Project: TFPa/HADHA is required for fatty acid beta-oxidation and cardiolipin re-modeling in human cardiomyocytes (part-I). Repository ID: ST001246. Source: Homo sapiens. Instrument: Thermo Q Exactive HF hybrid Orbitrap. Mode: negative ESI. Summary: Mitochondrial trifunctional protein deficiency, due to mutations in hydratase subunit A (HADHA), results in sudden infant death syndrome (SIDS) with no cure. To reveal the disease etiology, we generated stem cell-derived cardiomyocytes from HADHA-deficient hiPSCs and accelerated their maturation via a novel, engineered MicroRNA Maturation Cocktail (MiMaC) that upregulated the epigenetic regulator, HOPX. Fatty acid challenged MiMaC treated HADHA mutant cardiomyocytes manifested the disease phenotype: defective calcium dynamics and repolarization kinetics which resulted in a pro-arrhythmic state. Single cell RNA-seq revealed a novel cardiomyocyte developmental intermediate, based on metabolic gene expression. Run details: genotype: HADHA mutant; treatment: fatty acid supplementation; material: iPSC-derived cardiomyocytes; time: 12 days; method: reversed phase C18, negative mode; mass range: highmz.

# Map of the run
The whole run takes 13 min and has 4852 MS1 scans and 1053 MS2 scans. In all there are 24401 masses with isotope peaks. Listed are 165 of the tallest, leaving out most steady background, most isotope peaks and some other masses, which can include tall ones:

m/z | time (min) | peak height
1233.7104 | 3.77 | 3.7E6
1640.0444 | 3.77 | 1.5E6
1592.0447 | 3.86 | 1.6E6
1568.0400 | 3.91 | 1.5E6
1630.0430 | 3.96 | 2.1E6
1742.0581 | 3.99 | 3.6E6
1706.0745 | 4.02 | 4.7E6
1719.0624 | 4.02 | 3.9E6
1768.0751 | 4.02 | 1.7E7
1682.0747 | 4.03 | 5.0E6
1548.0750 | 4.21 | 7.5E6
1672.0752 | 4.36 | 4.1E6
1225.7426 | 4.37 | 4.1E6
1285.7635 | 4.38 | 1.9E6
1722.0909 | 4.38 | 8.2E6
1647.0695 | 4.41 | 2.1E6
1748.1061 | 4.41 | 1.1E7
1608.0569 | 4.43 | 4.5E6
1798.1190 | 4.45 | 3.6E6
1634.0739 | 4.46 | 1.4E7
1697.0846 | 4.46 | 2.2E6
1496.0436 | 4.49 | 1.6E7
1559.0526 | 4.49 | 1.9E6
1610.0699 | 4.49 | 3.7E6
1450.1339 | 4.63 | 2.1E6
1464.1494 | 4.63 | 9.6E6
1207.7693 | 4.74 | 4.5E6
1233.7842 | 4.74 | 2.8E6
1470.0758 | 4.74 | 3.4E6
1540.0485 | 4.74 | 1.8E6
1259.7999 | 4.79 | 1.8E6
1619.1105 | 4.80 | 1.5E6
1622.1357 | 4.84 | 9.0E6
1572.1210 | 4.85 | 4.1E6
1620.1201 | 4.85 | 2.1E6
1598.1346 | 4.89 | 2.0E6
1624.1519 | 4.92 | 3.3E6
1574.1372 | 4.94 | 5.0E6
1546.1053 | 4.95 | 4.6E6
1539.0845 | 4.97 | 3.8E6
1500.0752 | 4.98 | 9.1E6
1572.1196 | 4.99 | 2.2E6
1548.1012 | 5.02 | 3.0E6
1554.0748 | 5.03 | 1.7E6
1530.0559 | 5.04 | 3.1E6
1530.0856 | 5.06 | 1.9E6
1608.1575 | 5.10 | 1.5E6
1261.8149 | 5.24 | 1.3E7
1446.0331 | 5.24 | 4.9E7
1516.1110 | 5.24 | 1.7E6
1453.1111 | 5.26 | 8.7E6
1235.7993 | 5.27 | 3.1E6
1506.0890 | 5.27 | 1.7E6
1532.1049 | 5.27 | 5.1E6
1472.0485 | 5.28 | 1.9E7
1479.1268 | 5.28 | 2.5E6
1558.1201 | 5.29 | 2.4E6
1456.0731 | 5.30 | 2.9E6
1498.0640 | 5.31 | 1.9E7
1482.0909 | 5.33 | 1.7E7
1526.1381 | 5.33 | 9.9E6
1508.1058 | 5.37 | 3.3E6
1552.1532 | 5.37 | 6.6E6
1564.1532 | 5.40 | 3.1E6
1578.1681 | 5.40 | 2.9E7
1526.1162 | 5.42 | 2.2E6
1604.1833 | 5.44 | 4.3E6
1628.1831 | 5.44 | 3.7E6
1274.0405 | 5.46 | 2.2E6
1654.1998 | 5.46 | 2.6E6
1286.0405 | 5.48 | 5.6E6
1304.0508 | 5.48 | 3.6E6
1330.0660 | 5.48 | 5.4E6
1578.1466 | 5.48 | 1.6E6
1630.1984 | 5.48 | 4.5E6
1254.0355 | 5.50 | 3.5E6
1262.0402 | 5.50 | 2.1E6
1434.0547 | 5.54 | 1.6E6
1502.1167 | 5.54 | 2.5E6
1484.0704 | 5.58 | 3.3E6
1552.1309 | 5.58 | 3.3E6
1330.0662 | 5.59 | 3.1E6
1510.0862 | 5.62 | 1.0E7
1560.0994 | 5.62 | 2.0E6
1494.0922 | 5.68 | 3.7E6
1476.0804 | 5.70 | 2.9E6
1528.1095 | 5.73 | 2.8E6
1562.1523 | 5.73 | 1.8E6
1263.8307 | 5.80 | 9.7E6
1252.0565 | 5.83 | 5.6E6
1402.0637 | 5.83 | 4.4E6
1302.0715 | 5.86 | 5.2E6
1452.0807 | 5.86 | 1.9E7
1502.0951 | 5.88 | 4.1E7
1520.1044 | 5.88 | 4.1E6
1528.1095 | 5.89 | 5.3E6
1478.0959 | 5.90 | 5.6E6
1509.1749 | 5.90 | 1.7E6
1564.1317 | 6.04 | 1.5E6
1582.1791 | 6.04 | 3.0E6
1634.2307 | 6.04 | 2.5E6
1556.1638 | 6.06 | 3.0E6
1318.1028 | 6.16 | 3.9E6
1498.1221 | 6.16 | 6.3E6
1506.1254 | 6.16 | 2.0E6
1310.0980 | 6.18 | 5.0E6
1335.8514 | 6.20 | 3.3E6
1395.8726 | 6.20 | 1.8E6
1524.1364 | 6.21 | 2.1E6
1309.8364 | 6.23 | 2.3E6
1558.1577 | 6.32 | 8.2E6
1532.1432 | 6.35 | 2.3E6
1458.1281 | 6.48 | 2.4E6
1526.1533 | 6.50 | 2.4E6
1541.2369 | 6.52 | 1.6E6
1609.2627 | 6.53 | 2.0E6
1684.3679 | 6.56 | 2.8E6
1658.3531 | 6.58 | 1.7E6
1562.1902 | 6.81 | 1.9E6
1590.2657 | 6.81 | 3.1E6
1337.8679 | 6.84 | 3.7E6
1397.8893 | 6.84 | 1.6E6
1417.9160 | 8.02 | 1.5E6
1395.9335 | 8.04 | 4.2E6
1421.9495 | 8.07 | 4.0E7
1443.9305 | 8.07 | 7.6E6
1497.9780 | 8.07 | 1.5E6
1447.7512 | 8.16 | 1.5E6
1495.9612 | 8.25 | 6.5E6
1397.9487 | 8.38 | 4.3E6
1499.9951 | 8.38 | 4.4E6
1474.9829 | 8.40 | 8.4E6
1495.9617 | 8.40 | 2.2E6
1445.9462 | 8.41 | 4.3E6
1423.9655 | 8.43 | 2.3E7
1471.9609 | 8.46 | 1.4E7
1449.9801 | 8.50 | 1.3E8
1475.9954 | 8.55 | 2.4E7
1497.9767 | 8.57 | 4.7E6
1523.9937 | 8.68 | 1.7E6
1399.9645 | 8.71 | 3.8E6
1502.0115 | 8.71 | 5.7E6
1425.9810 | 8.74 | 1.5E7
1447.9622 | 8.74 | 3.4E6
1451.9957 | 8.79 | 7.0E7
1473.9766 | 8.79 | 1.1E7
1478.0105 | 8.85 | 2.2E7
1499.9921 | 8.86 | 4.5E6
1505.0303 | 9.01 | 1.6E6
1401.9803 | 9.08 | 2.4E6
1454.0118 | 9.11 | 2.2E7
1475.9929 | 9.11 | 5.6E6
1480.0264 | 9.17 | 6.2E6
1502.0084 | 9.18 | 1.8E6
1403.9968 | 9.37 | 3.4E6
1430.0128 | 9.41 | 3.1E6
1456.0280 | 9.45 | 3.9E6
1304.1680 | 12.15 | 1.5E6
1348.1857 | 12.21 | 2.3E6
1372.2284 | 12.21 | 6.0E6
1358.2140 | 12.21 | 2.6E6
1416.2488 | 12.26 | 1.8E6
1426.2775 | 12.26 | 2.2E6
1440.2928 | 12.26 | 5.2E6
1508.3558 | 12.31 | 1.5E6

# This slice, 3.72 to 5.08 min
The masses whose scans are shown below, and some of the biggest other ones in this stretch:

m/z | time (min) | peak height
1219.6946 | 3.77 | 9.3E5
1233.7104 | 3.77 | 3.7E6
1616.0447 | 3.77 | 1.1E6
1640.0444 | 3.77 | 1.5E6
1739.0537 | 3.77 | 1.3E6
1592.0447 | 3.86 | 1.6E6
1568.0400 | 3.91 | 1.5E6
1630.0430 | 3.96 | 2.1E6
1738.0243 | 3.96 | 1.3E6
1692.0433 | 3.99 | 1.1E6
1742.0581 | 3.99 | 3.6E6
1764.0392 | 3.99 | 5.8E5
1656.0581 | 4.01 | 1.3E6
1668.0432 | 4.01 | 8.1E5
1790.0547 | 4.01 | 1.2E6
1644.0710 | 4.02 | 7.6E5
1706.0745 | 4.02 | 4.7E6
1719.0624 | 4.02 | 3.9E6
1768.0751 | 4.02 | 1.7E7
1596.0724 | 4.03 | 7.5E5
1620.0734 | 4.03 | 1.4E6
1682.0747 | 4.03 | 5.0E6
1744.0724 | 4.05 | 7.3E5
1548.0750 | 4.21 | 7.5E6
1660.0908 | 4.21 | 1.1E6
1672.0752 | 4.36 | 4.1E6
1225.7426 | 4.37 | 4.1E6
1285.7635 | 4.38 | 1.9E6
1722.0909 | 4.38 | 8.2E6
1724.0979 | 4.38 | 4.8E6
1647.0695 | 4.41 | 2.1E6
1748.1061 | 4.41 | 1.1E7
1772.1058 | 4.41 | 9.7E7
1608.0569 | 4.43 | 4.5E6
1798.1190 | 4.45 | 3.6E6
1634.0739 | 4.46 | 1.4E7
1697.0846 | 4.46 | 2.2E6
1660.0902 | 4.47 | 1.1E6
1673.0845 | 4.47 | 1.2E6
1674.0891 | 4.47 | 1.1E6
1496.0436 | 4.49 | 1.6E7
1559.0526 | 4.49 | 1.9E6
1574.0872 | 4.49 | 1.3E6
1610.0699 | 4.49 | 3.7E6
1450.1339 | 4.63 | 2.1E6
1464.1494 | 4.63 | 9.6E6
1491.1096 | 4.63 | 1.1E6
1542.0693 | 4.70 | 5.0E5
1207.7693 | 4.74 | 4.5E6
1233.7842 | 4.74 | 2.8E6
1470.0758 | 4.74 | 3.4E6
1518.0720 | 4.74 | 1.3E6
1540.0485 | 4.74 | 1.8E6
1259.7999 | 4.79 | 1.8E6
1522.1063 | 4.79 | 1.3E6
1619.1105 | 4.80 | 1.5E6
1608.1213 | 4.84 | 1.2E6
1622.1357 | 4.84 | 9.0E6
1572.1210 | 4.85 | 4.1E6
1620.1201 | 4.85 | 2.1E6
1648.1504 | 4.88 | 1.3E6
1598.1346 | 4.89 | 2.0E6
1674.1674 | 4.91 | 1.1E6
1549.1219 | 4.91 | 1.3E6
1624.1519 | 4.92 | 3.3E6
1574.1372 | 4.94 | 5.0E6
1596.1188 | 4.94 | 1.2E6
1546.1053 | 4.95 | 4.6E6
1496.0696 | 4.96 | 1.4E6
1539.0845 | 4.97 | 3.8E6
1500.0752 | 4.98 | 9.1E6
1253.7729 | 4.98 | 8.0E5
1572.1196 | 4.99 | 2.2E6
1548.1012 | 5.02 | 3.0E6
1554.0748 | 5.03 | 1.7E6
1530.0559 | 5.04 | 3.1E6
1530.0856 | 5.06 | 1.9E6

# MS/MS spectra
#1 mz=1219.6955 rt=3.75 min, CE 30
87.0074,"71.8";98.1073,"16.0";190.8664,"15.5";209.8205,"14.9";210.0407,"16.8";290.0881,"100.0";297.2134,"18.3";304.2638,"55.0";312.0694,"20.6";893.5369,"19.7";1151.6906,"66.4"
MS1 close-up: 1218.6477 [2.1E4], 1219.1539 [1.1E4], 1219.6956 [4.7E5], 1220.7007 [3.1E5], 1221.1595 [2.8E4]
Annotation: Best ion formula, uncertain: C58H104N2NaO23-. Another ion of the same compound would help confirm this.
Assigned peaks:
893.5369 C45H78N2NaO14-
312.0694 C11H15NNaO8-
304.2638 C20H34NO-
290.0881 C11H16NO8-
210.0407 C9H8NO5-

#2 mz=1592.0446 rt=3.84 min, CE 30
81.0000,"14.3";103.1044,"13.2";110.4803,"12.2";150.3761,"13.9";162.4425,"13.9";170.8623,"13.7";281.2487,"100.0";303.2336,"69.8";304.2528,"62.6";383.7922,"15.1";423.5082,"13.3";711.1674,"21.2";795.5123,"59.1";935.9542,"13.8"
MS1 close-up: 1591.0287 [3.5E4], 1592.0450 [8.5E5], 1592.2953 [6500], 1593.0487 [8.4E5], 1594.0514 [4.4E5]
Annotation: Best ion formula, uncertain: C88H153O20P2-.
Assigned peaks:
303.2336 C20H31O2-
281.2487 C18H33O2-

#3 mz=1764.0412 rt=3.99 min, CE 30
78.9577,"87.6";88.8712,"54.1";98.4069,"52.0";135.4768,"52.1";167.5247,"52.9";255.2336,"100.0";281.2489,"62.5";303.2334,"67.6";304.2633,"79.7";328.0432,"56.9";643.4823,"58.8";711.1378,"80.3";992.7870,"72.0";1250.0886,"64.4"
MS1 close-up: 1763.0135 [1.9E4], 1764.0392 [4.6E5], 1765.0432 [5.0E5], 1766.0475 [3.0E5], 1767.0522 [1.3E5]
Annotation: Best ion formula, uncertain: C94H157O26P2-. Another ion of the same compound would help confirm this. Some main peaks are unassigned, so the spectrum may be mixed.

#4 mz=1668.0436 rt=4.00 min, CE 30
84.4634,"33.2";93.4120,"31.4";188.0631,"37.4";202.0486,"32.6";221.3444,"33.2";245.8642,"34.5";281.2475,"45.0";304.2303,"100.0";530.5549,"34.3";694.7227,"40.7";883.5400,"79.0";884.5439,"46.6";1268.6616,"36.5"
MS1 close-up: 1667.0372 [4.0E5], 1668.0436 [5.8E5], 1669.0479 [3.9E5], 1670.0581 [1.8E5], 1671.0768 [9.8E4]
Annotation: Best ion formula, uncertain: C86H157O26P2-. Another ion of the same compound would help confirm this. Some main peaks are unassigned, so the spectrum may be mixed.

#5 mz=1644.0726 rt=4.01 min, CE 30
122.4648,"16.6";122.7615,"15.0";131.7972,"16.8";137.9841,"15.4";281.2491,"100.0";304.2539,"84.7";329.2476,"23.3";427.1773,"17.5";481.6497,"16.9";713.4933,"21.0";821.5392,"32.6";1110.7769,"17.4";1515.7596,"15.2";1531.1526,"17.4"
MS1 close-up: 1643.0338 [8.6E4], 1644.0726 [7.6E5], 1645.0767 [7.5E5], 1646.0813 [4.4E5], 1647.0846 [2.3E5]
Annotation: Best ion formula, uncertain: C92H157O20P2-. Likely class: Glycerophospholipids. Another ion of the same compound would help confirm this.
Assigned peaks:
427.1773 C24H27O7-
329.2476 C22H33O2-
281.2491 C18H33O2-

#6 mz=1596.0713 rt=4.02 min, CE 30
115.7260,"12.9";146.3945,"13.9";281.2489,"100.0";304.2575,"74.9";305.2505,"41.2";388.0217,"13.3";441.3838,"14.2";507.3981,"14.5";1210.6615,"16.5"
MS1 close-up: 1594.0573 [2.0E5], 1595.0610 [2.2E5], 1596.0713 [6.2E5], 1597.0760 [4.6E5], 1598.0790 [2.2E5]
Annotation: Best ion formula, uncertain: C88H157O20P2-. Another ion of the same compound would help confirm this.

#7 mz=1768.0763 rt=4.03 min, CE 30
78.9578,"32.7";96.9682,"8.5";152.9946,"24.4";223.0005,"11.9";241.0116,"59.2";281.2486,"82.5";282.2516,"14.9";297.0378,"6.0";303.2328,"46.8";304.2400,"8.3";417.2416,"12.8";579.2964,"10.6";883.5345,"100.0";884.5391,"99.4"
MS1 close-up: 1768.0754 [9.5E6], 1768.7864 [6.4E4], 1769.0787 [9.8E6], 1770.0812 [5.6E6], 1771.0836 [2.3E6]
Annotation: Composition C94H161O26P2-; not identified further. Another ion of the same compound would help confirm this.

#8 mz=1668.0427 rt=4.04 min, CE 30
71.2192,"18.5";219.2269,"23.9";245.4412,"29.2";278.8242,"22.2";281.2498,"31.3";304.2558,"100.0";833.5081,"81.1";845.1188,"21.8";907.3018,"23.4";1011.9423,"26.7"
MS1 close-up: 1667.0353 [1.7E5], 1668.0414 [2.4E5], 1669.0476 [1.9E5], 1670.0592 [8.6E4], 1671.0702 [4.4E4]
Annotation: Best ion formula, uncertain: C86H157O26P2-. Another ion of the same compound would help confirm this. Some main peaks are unassigned, so the spectrum may be mixed.

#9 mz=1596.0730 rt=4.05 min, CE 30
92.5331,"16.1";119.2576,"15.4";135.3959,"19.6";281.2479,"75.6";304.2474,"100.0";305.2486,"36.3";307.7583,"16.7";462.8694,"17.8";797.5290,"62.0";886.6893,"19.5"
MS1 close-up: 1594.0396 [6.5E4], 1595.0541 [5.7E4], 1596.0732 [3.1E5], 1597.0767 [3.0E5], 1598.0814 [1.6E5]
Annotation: Best ion formula, uncertain: C88H157O20P2-. Another ion of the same compound would help confirm this.

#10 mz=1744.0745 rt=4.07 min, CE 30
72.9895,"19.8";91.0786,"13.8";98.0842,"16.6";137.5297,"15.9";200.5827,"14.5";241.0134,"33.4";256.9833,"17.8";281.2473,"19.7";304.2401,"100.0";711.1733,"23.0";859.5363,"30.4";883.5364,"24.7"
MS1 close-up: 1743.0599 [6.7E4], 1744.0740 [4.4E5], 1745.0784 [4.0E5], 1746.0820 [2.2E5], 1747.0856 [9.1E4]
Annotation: Probably PI 37:4, C46H81O13P, as [2M-H]-. Another ion of the same compound would help confirm this.
Assigned peaks:
304.2401 C20H32O2-•
281.2473 C18H33O2-
256.9833 C2H11O10P2-

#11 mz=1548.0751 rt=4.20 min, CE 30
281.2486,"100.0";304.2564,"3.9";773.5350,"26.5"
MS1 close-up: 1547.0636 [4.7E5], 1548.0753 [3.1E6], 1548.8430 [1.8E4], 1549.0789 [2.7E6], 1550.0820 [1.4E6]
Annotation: Best ion formula, uncertain: C84H157O20P2-. Likely class: Glycerophospholipids. Another ion of the same compound would help confirm this.
Assigned peaks:
281.2486 C18H33O2-

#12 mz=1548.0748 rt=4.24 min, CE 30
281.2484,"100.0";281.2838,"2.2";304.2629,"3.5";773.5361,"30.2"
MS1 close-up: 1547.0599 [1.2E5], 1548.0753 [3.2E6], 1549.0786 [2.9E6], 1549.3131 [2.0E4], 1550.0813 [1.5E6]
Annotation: Best ion formula, uncertain: C84H157O20P2-.
Assigned peaks:
281.2484 C18H33O2-

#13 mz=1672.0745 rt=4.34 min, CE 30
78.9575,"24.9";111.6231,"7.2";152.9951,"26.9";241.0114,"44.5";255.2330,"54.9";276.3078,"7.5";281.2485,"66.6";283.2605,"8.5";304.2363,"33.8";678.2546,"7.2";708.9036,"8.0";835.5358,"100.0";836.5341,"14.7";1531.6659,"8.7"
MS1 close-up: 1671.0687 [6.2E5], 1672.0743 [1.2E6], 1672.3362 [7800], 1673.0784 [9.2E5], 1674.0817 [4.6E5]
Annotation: Best ion formula, uncertain: C86H161O26P2-. Likely class: Glycerophospholipids. Another ion of the same compound would help confirm this.
Assigned peaks:
281.2485 C18H33O2-
255.2330 C16H31O2-
241.0114 C6H10O8P-
152.9951 C3H6O5P-

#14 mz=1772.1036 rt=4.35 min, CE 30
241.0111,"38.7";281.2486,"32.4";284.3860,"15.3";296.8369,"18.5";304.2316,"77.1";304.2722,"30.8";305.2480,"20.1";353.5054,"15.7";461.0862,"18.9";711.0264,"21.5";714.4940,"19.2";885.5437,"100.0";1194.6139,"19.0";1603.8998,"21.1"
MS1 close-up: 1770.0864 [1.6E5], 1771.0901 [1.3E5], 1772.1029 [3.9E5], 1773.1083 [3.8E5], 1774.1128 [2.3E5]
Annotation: Best ion formula, uncertain: C94H165O26P2-. Another ion of the same compound would help confirm this. Some main peaks are unassigned, so the spectrum may be mixed.

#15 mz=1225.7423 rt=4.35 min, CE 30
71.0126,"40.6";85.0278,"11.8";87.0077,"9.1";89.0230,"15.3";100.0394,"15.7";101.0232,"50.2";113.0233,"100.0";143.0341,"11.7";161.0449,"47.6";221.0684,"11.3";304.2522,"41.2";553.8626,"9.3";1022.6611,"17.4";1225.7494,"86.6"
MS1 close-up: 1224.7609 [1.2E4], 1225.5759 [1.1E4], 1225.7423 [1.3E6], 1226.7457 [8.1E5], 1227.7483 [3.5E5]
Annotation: Composition C60H109N2O23-; not identified further.

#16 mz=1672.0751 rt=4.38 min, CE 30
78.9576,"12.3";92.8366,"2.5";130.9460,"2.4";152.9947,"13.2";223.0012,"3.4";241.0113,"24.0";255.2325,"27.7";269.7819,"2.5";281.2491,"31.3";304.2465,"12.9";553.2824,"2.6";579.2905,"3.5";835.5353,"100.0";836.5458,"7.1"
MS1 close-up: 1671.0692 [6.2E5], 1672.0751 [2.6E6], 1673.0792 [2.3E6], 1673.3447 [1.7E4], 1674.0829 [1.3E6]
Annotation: Composition C86H161O26P2-; not identified further. Another ion of the same compound would help confirm this.

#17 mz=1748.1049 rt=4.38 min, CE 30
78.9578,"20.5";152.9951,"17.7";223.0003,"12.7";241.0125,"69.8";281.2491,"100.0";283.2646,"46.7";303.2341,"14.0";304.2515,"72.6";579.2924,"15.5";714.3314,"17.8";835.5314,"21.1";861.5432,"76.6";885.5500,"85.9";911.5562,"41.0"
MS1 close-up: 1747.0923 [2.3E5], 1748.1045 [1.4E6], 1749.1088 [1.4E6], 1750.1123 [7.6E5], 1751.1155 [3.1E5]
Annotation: Best ion formula, uncertain: C92H165O26P2-. Another ion of the same compound would help confirm this.

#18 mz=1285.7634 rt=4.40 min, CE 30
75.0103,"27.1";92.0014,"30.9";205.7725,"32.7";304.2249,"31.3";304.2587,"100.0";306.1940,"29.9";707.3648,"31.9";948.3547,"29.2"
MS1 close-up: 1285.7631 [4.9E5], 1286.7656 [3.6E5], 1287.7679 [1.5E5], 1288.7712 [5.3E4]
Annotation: Best ion formula, uncertain: C62H113N2O25-. Another ion of the same compound would help confirm this. Some main peaks are unassigned, so the spectrum may be mixed.

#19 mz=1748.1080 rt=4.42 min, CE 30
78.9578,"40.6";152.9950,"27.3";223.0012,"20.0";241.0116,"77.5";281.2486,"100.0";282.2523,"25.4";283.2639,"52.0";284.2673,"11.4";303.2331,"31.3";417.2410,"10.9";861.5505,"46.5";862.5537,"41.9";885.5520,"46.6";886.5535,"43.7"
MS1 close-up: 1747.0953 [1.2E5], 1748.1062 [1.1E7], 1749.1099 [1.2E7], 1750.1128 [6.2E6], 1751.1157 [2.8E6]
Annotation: Best ion formula, uncertain: C92H165O26P2-. Likely class: Glycerophospholipids. Another ion of the same compound would help confirm this.
Assigned peaks:
417.2410 C21H38O6P-
303.2331 C20H31O2-
283.2639 C18H35O2-
281.2486 C18H33O2-
241.0116 C6H10O8P-
223.0012 C6H8O7P-
152.9950 C3H6O5P-

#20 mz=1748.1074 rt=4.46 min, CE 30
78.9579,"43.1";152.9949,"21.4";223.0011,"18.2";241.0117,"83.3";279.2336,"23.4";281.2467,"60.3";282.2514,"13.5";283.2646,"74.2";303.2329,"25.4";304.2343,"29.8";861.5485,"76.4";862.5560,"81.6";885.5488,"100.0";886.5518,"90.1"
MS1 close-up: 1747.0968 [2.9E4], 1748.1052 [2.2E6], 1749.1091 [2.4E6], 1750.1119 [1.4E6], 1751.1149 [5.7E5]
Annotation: Best ion formula, uncertain: C92H165O26P2-. Another ion of the same compound would help confirm this.

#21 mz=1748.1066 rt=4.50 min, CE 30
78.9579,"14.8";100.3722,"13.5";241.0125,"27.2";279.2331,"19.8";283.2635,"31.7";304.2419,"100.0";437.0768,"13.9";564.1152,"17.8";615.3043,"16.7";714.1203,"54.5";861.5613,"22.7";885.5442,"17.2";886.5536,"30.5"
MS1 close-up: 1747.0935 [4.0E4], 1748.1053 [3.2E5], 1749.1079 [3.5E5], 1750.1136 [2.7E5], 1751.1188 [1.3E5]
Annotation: Best ion formula, uncertain: C92H165O26P2-. Another ion of the same compound would help confirm this.
Assigned peaks:
304.2419 C20H32O2-•
283.2635 C18H35O2-
279.2331 C18H31O2-
241.0125 C6H10O8P-

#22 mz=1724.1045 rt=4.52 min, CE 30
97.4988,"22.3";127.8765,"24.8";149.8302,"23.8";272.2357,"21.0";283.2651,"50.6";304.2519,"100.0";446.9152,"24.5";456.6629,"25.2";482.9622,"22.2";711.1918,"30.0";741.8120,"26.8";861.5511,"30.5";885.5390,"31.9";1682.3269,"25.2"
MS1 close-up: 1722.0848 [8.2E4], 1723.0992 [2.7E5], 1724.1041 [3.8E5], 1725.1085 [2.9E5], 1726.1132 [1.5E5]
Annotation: Composition C90H165O26P2-; not identified further. Another ion of the same compound would help confirm this. Some main peaks are unassigned, so the spectrum may be mixed.

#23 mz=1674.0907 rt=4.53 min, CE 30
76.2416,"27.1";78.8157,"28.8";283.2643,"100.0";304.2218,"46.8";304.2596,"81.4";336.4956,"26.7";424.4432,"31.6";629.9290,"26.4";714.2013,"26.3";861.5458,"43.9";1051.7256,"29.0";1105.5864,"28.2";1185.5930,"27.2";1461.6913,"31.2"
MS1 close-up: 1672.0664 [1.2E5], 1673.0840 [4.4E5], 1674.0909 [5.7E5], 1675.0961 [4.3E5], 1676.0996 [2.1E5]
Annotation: Best ion formula, uncertain: C92H159N2O20P2-. Another ion of the same compound would help confirm this. Some main peaks are unassigned, so the spectrum may be mixed.

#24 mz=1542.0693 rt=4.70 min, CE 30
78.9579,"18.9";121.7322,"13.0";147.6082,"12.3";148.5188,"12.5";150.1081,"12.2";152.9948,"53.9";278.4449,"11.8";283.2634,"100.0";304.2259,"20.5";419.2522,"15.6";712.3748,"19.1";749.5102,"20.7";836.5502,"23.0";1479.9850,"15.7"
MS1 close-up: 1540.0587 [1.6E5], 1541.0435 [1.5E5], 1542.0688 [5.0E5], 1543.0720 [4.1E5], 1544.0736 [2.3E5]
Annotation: Tentatively the lipid PS O-36:3 (C42H78NO9P, [2M-H]-). Another ion of the same compound would help confirm this.
Assigned peaks:
283.2634 C18H35O2-

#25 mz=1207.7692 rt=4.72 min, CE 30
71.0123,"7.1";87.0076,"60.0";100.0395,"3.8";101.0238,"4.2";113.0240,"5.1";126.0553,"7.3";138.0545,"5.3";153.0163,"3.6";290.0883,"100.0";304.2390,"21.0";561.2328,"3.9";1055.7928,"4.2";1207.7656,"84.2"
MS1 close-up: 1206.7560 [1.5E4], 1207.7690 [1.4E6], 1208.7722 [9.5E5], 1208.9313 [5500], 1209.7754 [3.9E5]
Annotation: [M-H]- of C61H112N2O21; a weak lead is GM3 d20:1/18:0, CCCCCCCCCCCCCCCC=CC(O)C(COC1OC(CO)C(OC2OC(CO)C(O)C(OC3(C(=O)O)CC(O)C(NC(C)=O)C(C(O)C(O)CO)O3)C2O)C(O)C1O)NC(=O)CCCCCCCCCCCCCCCCC or something close to it. A better scan would help confirm this.
Chance of each structure for C61H112N2O21 [M-H]-:
GM3 d20:1/18:0, CCCCCCCCCCCCCCCC=CC(O)C(COC1OC(CO)C(OC2OC(CO)C(O)C(OC3(C(=O)O)CC(O)C(NC(C)=O)C(C(O)C(O)CO)O3)C2O)C(O)C1O)NC(=O)CCCCCCCCCCCCCCCCC 8%
GM3 d18:1/20:0, CCCCCCCCCCCCCC=CC(O)C(COC1OC(CO)C(OC2OC(CO)C(O)C(OC3(C(=O)O)CC(O)C(NC(C)=O)C(C(O)C(O)CO)O3)C2O)C(O)C1O)NC(=O)CCCCCCCCCCCCCCCCCCC 5%
something else 87%
Assigned peaks:
1207.7656 C61H111N2O21- (precursor)
290.0883 C11H16NO8-
126.0553 C6H8NO2-
113.0240 C5H5O3-
101.0238 C4H5O3-

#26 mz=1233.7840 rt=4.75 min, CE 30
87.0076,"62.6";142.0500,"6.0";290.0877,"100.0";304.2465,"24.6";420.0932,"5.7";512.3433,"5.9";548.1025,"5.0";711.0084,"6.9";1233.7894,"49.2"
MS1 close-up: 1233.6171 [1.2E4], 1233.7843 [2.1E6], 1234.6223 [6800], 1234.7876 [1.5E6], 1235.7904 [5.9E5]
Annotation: C63H113N2O21-; most likely C63H114N2O21 as [M-H]-. No structure assigned. Likely class: Sphingolipids.
Chance of each structure for C63H114N2O21 [M-H]-:
GM3 d18:1/22:1, CCCCCCCCC=CCCCCCCCCCCCC(=O)NC(COC1OC(CO)C(OC2OC(CO)C(O)C(OC3(C(=O)O)CC(O)C(NC(C)=O)C(C(O)C(O)CO)O3)C2O)C(O)C1O)C(O)C=CCCCCCCCCCCCCC 11%
GM3 d20:0/20:2, CCCCCC=CCC=CCCCCCCCCCC(=O)NC(COC1OC(CO)C(OC2OC(CO)C(O)C(OC3(C(=O)O)CC(O)C(NC(C)=O)C(C(O)C(O)CO)O3)C2O)C(O)C1O)C(O)CCCCCCCCCCCCCCCCC 9%
something else 80%
Assigned peaks:
1233.7894 C63H113N2O21- (precursor)
512.3433 C24H50NO10-
420.0932 C19H18NO10-
290.0877 C11H16NO8-
142.0500 C6H8NO3-

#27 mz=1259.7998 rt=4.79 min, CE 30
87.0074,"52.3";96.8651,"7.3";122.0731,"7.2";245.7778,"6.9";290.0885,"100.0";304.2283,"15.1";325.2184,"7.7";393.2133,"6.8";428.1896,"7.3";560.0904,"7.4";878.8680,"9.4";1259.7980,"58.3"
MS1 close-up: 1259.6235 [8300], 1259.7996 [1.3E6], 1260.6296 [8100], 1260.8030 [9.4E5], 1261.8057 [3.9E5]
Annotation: Best ion formula, uncertain: C65H115N2O21-.
Assigned peaks:
1259.7980 C65H115N2O21- (precursor)
393.2133 C18H33O9-
325.2184 C22H29O2-
304.2283 C19H30NO2-
290.0885 C11H16NO8-

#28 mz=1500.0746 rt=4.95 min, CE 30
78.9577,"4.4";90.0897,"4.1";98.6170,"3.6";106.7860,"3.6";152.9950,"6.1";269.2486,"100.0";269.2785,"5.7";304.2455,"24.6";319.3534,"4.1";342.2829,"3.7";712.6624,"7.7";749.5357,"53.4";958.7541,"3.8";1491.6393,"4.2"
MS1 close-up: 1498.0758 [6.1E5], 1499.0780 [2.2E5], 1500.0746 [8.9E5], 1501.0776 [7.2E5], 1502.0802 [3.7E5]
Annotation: Best ion formula, uncertain: C80H157O20P2-.
Assigned peaks:
269.2486 C17H33O2-
152.9950 C3H6O5P-

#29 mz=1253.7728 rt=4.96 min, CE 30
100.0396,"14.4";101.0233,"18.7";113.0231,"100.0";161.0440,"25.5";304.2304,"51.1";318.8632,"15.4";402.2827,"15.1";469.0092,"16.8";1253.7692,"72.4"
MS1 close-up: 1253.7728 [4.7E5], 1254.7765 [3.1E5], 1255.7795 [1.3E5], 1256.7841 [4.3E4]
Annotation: Best ion formula, uncertain: C62H113N2O23-. A better scan would help confirm this.

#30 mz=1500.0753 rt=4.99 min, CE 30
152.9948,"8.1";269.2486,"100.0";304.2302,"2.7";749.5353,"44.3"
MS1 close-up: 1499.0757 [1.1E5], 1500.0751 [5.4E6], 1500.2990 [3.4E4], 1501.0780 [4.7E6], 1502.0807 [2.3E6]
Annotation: Composition C80H157O20P2-; not identified further. Likely class: Glycerophospholipids. Another ion of the same compound would help confirm this.
Assigned peaks:
269.2486 C17H33O2-

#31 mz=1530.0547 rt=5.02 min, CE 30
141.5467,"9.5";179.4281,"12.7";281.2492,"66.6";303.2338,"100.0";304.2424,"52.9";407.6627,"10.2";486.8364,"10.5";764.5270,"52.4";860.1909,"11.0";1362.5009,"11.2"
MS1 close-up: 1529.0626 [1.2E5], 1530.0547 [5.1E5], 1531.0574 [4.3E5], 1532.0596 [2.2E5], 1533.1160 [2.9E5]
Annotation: [2M-H]- of PE 38:5, C43H76NO8P. Another ion of the same compound would help confirm this.
Assigned peaks:
303.2338 C20H31O2-
281.2492 C18H33O2-

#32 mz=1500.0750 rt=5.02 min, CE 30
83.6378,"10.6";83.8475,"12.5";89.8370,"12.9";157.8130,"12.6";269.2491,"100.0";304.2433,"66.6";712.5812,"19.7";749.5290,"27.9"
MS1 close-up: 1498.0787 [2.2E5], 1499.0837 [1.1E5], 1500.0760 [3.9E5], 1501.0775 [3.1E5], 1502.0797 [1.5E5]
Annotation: Composition C80H157O20P2-; not identified further. Another ion of the same compound would help confirm this.

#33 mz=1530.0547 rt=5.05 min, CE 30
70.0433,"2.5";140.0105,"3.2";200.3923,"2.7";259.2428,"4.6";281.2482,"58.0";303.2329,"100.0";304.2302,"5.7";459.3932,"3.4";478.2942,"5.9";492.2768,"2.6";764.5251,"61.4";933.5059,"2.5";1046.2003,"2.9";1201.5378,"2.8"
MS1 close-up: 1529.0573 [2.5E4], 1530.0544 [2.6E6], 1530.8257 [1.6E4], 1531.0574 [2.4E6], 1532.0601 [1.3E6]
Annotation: Composition C86H151N2O16P2-; not identified further. Likely class: Glycerophospholipids. Another ion of the same compound would help confirm this.
Assigned peaks:
303.2329 C20H31O2-
281.2482 C18H33O2-
259.2428 C19H31-

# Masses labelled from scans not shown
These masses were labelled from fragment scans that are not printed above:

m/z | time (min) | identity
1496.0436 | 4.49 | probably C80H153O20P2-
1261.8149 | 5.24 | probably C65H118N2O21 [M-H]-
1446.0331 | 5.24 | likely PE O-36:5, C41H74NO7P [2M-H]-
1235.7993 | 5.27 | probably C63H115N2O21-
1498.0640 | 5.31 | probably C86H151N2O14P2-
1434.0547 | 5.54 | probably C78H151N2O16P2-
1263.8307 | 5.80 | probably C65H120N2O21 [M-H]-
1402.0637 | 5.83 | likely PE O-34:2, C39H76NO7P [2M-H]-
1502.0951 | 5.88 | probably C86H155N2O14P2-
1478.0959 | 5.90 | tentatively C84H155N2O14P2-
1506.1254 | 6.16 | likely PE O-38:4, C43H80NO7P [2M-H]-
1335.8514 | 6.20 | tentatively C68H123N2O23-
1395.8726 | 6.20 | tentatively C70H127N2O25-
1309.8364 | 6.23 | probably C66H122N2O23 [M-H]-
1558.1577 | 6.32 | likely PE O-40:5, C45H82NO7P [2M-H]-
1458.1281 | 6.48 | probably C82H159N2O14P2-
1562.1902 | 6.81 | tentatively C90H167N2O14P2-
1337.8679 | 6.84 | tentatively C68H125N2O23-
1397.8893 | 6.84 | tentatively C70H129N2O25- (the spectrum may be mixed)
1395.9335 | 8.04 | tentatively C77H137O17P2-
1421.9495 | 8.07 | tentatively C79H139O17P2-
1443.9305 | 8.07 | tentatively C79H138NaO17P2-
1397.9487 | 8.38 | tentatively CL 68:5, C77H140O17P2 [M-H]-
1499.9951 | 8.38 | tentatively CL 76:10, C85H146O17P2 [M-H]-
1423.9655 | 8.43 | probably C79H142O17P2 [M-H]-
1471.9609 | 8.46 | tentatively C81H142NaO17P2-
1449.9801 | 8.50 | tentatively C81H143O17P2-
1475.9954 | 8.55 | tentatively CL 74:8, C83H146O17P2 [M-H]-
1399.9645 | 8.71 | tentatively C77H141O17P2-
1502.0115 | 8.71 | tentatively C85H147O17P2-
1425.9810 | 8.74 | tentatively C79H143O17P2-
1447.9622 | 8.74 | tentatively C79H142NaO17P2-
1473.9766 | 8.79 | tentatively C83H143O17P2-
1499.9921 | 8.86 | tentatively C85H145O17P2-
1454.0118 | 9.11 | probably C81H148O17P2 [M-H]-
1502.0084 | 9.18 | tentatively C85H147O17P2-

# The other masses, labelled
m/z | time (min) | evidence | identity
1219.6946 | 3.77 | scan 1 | tentatively C58H104N2NaO23-
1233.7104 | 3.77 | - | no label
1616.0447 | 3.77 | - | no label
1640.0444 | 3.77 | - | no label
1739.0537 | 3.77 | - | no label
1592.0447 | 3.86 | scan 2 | tentatively C88H153O20P2-
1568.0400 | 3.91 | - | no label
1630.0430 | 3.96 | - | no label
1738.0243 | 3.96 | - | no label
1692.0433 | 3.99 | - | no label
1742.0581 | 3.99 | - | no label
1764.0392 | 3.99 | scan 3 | tentatively C94H157O26P2- (the spectrum may be mixed)
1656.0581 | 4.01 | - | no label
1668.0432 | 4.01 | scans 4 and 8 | tentatively C86H157O26P2- (the spectrum may be mixed)
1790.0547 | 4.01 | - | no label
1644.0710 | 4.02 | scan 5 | tentatively C92H157O20P2-
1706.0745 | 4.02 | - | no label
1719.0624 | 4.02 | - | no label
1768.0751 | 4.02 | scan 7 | probably C94H161O26P2-
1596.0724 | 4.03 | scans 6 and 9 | tentatively C88H157O20P2-
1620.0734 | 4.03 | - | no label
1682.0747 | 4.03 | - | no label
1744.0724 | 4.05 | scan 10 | likely PI 37:4, C46H81O13P [2M-H]-
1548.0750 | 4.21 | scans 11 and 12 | tentatively C84H157O20P2-
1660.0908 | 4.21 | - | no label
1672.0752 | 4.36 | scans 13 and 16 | tentatively C86H161O26P2-
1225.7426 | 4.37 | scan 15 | probably C60H109N2O23-
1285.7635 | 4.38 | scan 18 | tentatively C62H113N2O25- (the spectrum may be mixed)
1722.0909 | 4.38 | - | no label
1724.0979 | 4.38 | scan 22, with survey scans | probably an isotope peak of 1722.0909, and not the ion that its scan alone suggests
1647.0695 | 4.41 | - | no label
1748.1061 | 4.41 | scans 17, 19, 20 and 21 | tentatively C92H165O26P2-
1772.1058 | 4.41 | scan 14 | tentatively C94H165O26P2- (the spectrum may be mixed)
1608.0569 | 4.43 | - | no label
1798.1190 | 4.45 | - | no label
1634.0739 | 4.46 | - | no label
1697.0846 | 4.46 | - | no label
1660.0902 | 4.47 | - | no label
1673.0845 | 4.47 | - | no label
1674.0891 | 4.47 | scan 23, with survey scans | probably an isotope peak of 1673.0845, and not the ion that its scan alone suggests
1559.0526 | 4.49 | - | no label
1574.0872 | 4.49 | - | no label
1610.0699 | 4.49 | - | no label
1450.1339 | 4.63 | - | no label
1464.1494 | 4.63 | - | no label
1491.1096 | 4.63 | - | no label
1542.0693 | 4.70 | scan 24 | tentatively PS O-36:3, C42H78NO9P [2M-H]-
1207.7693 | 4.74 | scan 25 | tentatively GM3 d20:1/18:0 or an isomer, C61H112N2O21 [M-H]-
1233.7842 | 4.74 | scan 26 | probably C63H114N2O21 [M-H]-
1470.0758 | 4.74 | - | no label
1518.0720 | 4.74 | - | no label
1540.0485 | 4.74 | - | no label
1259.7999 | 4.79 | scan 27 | tentatively C65H115N2O21-
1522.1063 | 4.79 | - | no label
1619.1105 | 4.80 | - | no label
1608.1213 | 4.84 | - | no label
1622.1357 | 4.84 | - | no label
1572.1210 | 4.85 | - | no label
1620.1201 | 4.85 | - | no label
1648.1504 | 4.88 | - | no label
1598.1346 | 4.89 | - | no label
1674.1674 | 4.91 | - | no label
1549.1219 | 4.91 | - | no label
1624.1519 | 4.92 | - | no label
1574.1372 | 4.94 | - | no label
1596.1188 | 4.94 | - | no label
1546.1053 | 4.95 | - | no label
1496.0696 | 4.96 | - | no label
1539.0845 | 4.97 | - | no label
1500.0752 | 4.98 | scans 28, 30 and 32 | tentatively C80H157O20P2-
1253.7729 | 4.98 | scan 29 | tentatively C62H113N2O23-
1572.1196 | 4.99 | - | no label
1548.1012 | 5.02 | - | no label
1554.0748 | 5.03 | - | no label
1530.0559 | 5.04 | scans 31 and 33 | likely PE 38:5, C43H76NO8P [2M-H]-
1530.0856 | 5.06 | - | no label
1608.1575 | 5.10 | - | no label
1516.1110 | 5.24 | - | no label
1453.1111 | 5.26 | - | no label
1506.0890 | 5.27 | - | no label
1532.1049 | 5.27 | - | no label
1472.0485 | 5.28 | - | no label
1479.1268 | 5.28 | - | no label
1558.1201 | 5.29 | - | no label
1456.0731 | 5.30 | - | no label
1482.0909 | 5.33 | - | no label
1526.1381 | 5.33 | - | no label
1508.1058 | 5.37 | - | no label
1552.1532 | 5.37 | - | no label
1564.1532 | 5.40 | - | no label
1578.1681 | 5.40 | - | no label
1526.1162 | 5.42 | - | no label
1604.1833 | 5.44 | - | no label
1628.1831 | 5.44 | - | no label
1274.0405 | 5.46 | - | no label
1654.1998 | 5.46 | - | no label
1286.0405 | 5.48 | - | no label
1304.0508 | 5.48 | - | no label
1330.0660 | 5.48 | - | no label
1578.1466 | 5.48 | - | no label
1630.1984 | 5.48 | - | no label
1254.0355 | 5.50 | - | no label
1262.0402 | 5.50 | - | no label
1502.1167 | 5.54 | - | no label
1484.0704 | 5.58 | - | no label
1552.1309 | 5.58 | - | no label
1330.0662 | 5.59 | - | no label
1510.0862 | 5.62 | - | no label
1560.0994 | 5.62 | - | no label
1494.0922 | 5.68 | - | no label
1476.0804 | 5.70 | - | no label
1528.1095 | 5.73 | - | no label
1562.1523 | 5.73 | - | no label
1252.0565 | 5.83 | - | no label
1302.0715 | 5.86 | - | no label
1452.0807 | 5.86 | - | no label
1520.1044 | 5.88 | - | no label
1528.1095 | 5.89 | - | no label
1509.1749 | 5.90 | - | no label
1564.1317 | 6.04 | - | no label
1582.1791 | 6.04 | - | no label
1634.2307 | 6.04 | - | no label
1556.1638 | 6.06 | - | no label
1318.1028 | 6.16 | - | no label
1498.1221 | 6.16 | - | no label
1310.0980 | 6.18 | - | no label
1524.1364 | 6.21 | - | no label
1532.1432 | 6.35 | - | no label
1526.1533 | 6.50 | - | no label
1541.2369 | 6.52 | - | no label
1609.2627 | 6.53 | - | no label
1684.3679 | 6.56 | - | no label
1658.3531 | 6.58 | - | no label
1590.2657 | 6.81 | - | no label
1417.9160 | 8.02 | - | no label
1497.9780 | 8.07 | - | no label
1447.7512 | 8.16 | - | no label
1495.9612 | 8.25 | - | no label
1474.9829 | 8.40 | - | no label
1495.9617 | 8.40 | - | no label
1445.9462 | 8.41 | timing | probably [M+Na-2H]- of the molecule that gives 1423.9655 (C79H142O17P2)
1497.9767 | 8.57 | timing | probably [M+Na-2H]- of the molecule that gives 1475.9954 (tentatively CL 74:8)
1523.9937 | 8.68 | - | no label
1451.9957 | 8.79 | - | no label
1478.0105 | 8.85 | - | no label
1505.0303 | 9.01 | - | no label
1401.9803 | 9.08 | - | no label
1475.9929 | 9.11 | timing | probably [M+Na-2H]- of the molecule that gives 1454.0118 (C81H148O17P2)
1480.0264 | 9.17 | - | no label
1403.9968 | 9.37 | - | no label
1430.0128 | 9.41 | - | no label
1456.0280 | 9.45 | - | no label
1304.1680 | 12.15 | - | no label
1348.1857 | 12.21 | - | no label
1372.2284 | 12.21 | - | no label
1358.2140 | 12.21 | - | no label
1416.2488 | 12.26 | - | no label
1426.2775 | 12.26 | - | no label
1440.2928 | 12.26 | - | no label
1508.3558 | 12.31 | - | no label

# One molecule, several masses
- At 8.43 min, 2 masses probably come from one molecule, C79H142O17P2: 1423.9655 [M-H]- and 1445.9462 [M+Na-2H]-.
- At 8.55 min, 2 masses probably come from one molecule, tentatively CL 74:8 (C83H146O17P2): 1475.9954 [M-H]- and 1497.9767 [M+Na-2H]-.
- At 9.11 min, 2 masses probably come from one molecule, C81H148O17P2: 1454.0118 [M-H]- and 1475.9929 [M+Na-2H]-.